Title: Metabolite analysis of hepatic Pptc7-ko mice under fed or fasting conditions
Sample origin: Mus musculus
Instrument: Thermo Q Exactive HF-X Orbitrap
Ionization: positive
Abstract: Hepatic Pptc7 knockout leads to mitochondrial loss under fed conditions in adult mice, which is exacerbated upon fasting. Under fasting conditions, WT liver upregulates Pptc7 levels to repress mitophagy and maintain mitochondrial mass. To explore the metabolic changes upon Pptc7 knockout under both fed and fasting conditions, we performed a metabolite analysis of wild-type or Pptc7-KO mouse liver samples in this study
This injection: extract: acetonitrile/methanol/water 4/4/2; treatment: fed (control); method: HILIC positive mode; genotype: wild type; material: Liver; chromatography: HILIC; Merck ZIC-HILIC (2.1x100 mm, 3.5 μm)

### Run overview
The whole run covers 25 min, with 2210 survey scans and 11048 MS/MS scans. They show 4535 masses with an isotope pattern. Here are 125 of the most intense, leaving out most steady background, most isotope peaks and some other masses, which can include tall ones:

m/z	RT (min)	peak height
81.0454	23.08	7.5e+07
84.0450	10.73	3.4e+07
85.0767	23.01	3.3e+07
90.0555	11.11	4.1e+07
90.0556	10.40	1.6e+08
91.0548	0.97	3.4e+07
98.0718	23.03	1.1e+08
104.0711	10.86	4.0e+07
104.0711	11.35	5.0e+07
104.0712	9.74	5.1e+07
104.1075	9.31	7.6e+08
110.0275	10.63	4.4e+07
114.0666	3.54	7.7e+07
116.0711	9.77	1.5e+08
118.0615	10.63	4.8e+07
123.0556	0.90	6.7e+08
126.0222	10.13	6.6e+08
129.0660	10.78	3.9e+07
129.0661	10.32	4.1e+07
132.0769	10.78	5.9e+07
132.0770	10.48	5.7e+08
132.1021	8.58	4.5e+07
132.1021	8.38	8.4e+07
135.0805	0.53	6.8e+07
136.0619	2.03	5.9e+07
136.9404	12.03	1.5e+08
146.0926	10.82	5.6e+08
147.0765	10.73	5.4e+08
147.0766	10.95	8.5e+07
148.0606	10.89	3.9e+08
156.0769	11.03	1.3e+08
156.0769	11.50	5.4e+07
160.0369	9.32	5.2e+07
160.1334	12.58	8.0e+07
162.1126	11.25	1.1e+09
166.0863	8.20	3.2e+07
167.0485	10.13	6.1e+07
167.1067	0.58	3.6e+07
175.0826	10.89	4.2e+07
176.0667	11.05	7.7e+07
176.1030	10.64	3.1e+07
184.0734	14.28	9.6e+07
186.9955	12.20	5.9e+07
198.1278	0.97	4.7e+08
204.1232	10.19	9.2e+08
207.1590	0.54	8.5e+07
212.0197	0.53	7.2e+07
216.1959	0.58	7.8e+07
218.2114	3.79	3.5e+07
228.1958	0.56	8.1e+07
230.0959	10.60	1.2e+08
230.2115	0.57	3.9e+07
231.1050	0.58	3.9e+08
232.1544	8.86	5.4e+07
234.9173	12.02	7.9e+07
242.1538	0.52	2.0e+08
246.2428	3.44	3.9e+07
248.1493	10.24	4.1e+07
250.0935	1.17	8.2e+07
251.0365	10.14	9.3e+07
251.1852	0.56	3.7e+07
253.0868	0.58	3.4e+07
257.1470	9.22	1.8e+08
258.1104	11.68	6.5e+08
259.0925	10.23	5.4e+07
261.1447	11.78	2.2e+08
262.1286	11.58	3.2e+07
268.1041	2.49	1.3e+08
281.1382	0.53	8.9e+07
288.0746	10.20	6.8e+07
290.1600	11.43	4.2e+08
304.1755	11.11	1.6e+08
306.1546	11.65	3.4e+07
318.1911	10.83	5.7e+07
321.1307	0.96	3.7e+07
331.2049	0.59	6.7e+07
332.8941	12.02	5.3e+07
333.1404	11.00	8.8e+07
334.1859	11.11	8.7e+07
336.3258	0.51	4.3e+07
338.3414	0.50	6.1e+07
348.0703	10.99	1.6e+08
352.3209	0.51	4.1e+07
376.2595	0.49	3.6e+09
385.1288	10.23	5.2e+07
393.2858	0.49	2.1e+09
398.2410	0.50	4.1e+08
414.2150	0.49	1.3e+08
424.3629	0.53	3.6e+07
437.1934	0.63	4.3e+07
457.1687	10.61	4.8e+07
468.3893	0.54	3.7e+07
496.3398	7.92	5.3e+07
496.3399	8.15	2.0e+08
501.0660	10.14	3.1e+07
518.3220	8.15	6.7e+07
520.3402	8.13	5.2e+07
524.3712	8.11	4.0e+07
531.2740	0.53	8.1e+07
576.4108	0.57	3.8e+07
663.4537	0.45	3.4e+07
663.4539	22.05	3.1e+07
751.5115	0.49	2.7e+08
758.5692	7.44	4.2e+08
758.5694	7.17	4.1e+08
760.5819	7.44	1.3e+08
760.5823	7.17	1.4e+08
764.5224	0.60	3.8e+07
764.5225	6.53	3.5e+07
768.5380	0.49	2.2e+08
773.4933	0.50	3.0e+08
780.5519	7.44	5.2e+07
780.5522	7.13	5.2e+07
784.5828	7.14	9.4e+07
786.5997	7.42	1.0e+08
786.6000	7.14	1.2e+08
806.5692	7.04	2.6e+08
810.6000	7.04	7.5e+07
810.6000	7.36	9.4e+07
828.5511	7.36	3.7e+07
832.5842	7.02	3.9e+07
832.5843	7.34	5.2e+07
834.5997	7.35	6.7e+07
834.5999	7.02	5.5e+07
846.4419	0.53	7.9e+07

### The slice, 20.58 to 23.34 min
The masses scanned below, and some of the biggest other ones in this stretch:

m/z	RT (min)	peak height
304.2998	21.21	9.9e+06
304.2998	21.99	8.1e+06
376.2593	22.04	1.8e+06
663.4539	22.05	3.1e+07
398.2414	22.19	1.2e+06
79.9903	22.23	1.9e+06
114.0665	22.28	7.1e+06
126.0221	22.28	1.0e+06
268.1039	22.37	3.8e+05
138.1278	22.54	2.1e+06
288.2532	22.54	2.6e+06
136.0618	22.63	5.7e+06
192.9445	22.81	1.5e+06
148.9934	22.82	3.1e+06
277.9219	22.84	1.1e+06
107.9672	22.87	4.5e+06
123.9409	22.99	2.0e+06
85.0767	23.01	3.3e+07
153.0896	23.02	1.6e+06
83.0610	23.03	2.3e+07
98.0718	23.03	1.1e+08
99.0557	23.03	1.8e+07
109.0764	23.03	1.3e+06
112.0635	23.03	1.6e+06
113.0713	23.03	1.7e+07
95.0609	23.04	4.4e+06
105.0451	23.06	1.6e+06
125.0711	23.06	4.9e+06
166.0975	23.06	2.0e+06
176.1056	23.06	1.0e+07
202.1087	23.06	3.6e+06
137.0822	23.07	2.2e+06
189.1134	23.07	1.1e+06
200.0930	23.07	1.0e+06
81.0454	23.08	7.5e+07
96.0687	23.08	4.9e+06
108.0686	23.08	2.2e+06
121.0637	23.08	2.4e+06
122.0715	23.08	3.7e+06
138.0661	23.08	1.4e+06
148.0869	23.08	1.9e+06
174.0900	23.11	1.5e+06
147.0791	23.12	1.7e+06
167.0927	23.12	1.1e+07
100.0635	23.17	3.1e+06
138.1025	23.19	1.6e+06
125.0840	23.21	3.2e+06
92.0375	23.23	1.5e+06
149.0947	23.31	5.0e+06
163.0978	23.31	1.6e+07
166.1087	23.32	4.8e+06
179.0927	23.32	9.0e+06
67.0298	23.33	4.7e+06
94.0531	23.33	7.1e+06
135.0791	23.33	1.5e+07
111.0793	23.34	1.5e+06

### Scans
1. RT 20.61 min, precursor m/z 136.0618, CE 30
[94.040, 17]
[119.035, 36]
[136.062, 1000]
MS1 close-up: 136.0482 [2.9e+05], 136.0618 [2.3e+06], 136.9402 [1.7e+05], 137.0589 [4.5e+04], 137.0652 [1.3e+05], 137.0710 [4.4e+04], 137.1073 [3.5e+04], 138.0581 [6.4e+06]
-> The ion is C5H6N5+. Possibly formed in the source.
Peaks:
- 94.040 = C4H4N3+ (loss of CH2N2)
- 119.035 = C5H3N4+ (loss of NH3)
- 136.062 = C5H6N5+ precursor

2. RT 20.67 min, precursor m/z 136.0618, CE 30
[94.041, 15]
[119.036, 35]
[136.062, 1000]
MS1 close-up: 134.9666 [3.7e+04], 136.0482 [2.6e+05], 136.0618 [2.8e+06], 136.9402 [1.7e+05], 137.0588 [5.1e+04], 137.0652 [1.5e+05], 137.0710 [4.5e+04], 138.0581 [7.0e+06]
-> The ion is C5H6N5+. Possibly formed in the source.
Peaks:
- 94.041 = C4H4N3+ (loss of CH2N2)
- 119.036 = C5H3N4+ (loss of NH3)
- 136.062 = C5H6N5+ precursor

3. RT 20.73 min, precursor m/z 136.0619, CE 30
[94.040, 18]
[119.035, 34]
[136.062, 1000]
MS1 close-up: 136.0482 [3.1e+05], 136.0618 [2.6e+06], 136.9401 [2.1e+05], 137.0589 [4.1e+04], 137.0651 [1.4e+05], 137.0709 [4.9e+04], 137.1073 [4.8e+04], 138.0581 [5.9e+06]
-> The ion is C5H6N5+. Possibly formed in the source.
Peaks:
- 94.040 = C4H4N3+ (loss of CH2N2)
- 119.035 = C5H3N4+ (loss of NH3)
- 136.062 = C5H6N5+ precursor

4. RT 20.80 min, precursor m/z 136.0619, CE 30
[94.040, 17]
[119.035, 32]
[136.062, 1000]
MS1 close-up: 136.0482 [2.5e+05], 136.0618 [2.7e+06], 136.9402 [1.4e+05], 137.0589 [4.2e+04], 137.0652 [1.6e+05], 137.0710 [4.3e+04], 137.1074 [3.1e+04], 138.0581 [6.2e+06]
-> The ion is C5H6N5+.
Peaks:
- 94.040 = C4H4N3+ (loss of CH2N2)
- 119.035 = C5H3N4+ (loss of NH3)
- 136.062 = C5H6N5+ precursor

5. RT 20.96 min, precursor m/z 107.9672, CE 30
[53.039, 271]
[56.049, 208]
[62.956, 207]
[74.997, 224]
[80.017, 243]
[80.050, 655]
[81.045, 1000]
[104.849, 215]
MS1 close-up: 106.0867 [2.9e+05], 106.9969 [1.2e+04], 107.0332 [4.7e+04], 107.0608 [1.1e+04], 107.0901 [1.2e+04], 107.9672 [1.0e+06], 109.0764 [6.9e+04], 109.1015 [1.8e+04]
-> Unassigned.

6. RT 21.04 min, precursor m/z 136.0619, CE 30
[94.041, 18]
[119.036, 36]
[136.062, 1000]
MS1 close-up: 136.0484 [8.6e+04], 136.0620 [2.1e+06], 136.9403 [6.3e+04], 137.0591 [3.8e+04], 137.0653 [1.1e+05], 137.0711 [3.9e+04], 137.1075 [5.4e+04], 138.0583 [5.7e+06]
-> The ion is C5H6N5+.
Peaks:
- 94.041 = C4H4N3+ (loss of CH2N2)
- 119.036 = C5H3N4+ (loss of NH3)
- 136.062 = C5H6N5+ precursor

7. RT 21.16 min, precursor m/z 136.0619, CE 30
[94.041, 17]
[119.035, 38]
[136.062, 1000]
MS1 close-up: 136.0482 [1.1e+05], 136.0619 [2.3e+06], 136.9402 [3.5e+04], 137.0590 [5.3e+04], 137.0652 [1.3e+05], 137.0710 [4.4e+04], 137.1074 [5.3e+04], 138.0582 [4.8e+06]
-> The ion is C5H6N5+.
Peaks:
- 94.041 = C4H4N3+ (loss of CH2N2)
- 119.035 = C5H3N4+ (loss of NH3)
- 136.062 = C5H6N5+ precursor

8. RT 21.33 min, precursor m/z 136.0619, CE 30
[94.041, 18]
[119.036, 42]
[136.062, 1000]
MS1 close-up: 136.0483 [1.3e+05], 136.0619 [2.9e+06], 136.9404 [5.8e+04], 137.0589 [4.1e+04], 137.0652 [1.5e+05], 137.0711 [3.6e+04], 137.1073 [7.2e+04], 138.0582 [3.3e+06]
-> The ion is C5H6N5+.
Peaks:
- 94.041 = C4H4N3+ (loss of CH2N2)
- 119.036 = C5H3N4+ (loss of NH3)
- 136.062 = C5H6N5+ precursor

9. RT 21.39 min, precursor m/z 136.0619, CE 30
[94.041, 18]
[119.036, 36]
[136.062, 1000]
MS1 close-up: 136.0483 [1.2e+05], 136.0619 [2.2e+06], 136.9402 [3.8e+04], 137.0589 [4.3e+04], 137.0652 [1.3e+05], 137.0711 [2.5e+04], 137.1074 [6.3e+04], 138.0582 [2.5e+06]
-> The ion is C5H6N5+.
Peaks:
- 94.041 = C4H4N3+ (loss of CH2N2)
- 119.036 = C5H3N4+ (loss of NH3)
- 136.062 = C5H6N5+ precursor

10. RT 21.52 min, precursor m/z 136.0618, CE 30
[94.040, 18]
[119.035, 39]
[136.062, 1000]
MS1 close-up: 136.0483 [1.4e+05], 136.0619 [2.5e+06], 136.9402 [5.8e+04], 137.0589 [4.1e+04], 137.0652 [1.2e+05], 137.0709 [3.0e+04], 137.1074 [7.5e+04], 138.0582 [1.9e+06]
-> The ion is C5H6N5+.
Peaks:
- 94.040 = C4H4N3+ (loss of CH2N2)
- 119.035 = C5H3N4+ (loss of NH3)
- 136.062 = C5H6N5+ precursor

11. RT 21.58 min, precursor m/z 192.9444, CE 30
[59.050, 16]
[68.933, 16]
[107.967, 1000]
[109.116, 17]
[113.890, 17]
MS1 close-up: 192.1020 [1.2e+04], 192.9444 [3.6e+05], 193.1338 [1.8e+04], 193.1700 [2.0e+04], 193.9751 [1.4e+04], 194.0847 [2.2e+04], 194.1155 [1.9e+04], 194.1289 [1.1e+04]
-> Likely inorganic or metal-containing ion.

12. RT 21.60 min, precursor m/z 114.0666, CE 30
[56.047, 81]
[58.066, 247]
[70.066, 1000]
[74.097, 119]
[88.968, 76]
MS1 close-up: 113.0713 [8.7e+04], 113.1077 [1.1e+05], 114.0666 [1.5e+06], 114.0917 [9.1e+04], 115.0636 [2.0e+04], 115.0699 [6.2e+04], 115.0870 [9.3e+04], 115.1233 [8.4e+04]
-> Ion formula probably C4H8N3O+.

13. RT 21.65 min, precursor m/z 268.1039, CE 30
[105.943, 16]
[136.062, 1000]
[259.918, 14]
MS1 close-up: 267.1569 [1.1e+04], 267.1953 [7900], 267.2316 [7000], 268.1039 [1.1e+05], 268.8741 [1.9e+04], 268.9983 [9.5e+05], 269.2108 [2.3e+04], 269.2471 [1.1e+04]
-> C10H14N5O4+; most likely C10H13N5O4 as [M+H]+. No structure assigned.
Peaks:
- 136.062 = C5H6N5+
Candidates for C10H13N5O4 [M+H]+, with the chance of each:
- Adenosine, Nc1ncnc2c1ncn2C1OC(CO)C(O)C1O, p=27%
- 2-(hydroxymethyl)-5-(2-imino-1H-purin-9-yl)oxolane-3,4-diol, N=c1nc2c(c[nH]1)ncn2C1OC(CO)C(O)C1O, p=6%
- 2-(6-aminopurin-9-yl)oxane-3,4,5-triol, Nc1ncnc2c1ncn2C1OCC(O)C(O)C1O, p=4%
- other, p=63%

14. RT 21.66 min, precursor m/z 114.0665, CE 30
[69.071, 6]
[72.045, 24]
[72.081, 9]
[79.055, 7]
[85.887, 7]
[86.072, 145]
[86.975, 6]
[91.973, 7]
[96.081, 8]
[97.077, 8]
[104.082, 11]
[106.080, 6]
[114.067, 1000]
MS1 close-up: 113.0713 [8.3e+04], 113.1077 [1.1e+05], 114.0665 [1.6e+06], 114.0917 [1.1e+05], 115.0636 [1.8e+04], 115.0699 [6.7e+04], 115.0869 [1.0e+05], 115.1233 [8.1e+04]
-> [M+H]+ of C4H7N3O; a weak lead is Creatinine, CN1CC(=O)NC1=N or something close to it. Likely class: Carboxylic acids and derivatives.
Peaks:
- 72.045 = C3H6NO+ (loss of CH2N2)
- 86.072 = C3H8N3+ (loss of CO)
- 114.067 = C4H8N3O+ precursor
Candidates, with the chance of each:
- Creatinine, CN1CC(=O)NC1=N as [M+H]+, p=38%
- Creatine, CN(CC(=O)O)C(=N)N as [M+H-H2O]+, p=7%
- other, p=55%

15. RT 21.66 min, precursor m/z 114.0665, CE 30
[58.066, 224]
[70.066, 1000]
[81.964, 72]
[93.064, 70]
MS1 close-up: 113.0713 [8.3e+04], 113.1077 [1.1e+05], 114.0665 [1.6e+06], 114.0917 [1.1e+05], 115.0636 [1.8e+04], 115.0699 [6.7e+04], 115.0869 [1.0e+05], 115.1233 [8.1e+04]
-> Ion formula probably C4H8N3O+.

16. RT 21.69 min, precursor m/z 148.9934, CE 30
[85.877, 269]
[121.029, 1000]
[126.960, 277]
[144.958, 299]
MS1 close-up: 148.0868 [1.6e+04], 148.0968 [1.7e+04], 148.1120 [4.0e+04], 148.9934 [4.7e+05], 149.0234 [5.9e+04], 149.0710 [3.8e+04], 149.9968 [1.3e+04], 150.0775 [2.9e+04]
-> Likely inorganic or metal-containing ion.

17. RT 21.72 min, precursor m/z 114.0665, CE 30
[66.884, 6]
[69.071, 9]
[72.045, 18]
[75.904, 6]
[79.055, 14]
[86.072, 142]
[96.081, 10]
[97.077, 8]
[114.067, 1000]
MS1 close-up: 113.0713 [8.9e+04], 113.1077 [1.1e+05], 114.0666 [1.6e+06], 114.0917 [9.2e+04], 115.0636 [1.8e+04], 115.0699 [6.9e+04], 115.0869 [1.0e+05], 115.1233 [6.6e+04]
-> [M+H]+ of C4H7N3O; a weak lead is Creatinine, CN1CC(=O)NC1=N or something close to it. Likely class: Carboxylic acids and derivatives.
Peaks:
- 72.045 = C3H6NO+ (loss of CH2N2)
- 86.072 = C3H8N3+ (loss of CO)
- 114.067 = C4H8N3O+ precursor
Candidates, with the chance of each:
- Creatinine, CN1CC(=O)NC1=N as [M+H]+, p=38%
- Creatine, CN(CC(=O)O)C(=N)N as [M+H-H2O]+, p=7%
- other, p=55%

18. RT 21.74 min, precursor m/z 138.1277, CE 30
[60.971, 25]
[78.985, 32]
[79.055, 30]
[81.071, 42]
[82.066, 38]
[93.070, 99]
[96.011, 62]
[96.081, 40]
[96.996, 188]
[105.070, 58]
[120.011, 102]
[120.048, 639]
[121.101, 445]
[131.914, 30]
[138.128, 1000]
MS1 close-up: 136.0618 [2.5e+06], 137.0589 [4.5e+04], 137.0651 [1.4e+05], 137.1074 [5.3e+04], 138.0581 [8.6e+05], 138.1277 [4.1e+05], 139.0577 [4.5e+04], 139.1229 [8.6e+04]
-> The ion is C9H16N+. The spectrum may be mixed.

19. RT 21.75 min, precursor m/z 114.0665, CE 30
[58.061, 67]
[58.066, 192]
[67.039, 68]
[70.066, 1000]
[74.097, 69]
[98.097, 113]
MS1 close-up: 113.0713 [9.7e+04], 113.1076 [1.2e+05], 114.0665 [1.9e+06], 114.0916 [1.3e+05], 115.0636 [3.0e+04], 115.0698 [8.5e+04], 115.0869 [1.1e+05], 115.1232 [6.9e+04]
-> C4H8N3O+; most likely C4H7N3O as [M+H]+. No structure assigned.

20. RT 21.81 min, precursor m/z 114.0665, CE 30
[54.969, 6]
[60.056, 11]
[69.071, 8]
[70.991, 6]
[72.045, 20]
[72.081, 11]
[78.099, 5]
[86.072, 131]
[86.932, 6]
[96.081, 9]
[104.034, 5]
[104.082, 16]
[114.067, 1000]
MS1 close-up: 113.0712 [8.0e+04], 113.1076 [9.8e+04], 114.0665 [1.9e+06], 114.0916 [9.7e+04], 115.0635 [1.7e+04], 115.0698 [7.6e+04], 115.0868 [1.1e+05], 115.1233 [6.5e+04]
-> [M+H]+ of C4H7N3O; a weak lead is Creatinine, CN1CC(=O)NC1=N or something close to it. Likely class: Carboxylic acids and derivatives.
Peaks:
- 72.045 = C3H6NO+ (loss of CH2N2)
- 86.072 = C3H8N3+ (loss of CO)
- 114.067 = C4H8N3O+ precursor
Candidates, with the chance of each:
- Creatinine, CN1CC(=O)NC1=N as [M+H]+, p=37%
- Creatine, CN(CC(=O)O)C(=N)N as [M+H-H2O]+, p=7%
- other, p=56%

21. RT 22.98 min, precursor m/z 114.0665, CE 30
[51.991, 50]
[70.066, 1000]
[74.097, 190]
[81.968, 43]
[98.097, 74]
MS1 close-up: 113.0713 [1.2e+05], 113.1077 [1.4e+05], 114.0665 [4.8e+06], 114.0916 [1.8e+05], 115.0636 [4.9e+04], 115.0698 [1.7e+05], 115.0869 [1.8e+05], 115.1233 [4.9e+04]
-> The ion is C4H8N3O+. This scan alone may not settle the call.

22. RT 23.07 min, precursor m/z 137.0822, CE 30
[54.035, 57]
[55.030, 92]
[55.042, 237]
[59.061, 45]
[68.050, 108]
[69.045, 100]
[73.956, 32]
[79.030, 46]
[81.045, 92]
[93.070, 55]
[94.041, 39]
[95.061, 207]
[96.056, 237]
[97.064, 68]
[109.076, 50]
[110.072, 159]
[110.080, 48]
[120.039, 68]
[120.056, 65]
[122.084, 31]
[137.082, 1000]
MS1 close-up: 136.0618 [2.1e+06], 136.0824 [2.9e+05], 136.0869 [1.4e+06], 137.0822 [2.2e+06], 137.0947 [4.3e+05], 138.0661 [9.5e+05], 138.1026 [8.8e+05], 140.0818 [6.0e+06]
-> The ion is C6H9N4+.
Peaks:
- 54.035 = C3H4N+ (loss of C3H5N3)
- 55.030 = C2H3N2+ (loss of C4H6N2)
- 59.061 = C2H7N2+ (loss of C4H2N2)
- 68.050 = C4H6N+ (loss of C2H3N3)
- 69.045 = C3H5N2+ (loss of C3H4N2)
- 79.030 = C4H3N2+ (loss of C2H6N2)
- 81.045 = C4H5N2+ (loss of C2H4N2)
- 94.041 = C4H4N3+ (loss of C2H5N)
- 95.061 = C5H7N2+ (loss of CH2N2)
- 96.056 = C4H6N3+ (loss of C2H3N)
- 110.072 = C5H8N3+ (loss of HCN)
- 120.056 = C6H6N3+ (loss of NH3)
- 137.082 = C6H9N4+ precursor

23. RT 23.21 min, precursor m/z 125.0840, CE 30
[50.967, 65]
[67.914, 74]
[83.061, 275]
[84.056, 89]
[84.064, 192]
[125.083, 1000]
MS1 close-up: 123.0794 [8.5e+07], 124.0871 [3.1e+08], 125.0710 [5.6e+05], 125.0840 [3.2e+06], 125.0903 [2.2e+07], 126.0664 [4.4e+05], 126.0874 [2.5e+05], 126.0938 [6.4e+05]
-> By mass alone: 84.056 C3H6N3+, 83.061 C4H7N2+. The spectrum may be mixed.

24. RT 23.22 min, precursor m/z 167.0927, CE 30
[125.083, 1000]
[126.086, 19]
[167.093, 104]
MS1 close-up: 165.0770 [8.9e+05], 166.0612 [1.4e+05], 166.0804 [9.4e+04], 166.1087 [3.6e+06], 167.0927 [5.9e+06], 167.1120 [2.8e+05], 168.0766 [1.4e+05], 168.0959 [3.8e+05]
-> C7H11N4O+; most likely C7H10N4O as [M+H]+. No structure assigned. Likely class: Organonitrogen compounds.
Peaks:
- 125.083 = C5H9N4+ (loss of C2H2O)
- 167.093 = C7H11N4O+ precursor
Candidates for C7H10N4O [M+H]+, with the chance of each:
- CC(=O)Nc1nc(C)nc(C)n1 (in silico), p=9%
- CC(=O)Nc1nnc(C)c(C)n1 (in silico), p=7%
- other, p=84%

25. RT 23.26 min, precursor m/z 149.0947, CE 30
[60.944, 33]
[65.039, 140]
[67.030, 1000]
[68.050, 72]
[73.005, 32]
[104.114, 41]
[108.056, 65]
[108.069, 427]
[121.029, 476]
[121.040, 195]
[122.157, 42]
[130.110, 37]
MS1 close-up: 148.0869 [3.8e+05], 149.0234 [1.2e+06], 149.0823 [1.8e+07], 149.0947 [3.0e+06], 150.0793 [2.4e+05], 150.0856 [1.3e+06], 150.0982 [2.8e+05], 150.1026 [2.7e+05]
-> By mass alone: 108.056 C5H6N3+. The spectrum may be mixed.

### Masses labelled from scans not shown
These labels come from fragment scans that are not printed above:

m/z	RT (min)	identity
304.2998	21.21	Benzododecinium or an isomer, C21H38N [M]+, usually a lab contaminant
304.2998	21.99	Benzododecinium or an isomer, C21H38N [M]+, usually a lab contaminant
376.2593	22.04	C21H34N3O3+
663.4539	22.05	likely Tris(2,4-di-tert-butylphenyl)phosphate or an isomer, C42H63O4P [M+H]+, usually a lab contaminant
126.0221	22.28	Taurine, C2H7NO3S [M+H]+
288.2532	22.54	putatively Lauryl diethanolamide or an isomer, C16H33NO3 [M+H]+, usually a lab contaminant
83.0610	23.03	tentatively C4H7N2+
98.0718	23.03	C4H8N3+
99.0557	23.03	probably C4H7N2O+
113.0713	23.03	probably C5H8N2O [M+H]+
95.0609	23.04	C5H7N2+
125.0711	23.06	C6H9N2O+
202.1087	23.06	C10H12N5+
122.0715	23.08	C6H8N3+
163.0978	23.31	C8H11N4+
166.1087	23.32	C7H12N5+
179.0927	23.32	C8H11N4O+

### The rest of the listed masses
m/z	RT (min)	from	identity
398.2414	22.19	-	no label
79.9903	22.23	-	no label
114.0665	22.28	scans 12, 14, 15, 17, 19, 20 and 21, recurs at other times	tentatively Creatinine or an isomer, C4H7N3O [M+H]+ (perhaps background, or a peak's tail)
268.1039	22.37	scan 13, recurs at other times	probably C10H13N5O4 [M+H]+ (perhaps background, or a peak's tail)
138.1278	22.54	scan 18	probably C9H16N+ (the spectrum may be mixed)
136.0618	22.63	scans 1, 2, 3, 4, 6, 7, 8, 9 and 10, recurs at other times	C5H6N5+ (perhaps background, or a peak's tail)
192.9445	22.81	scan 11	probably an inorganic or metal-containing ion
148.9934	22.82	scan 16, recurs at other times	probably an inorganic or metal-containing ion (perhaps background, or a peak's tail)
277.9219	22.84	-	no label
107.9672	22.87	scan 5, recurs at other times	no label (perhaps background, or a peak's tail)
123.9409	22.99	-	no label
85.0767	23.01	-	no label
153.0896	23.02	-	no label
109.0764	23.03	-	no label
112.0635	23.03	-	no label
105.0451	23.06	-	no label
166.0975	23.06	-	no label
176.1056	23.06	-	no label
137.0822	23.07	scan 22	C6H9N4+
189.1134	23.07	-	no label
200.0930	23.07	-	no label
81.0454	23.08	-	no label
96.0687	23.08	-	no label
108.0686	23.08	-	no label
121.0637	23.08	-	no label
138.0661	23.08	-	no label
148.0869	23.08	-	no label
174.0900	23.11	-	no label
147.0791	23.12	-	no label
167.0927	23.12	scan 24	probably C7H10N4O [M+H]+
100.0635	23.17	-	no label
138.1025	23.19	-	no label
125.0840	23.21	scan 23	no label
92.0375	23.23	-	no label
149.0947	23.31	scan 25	no label
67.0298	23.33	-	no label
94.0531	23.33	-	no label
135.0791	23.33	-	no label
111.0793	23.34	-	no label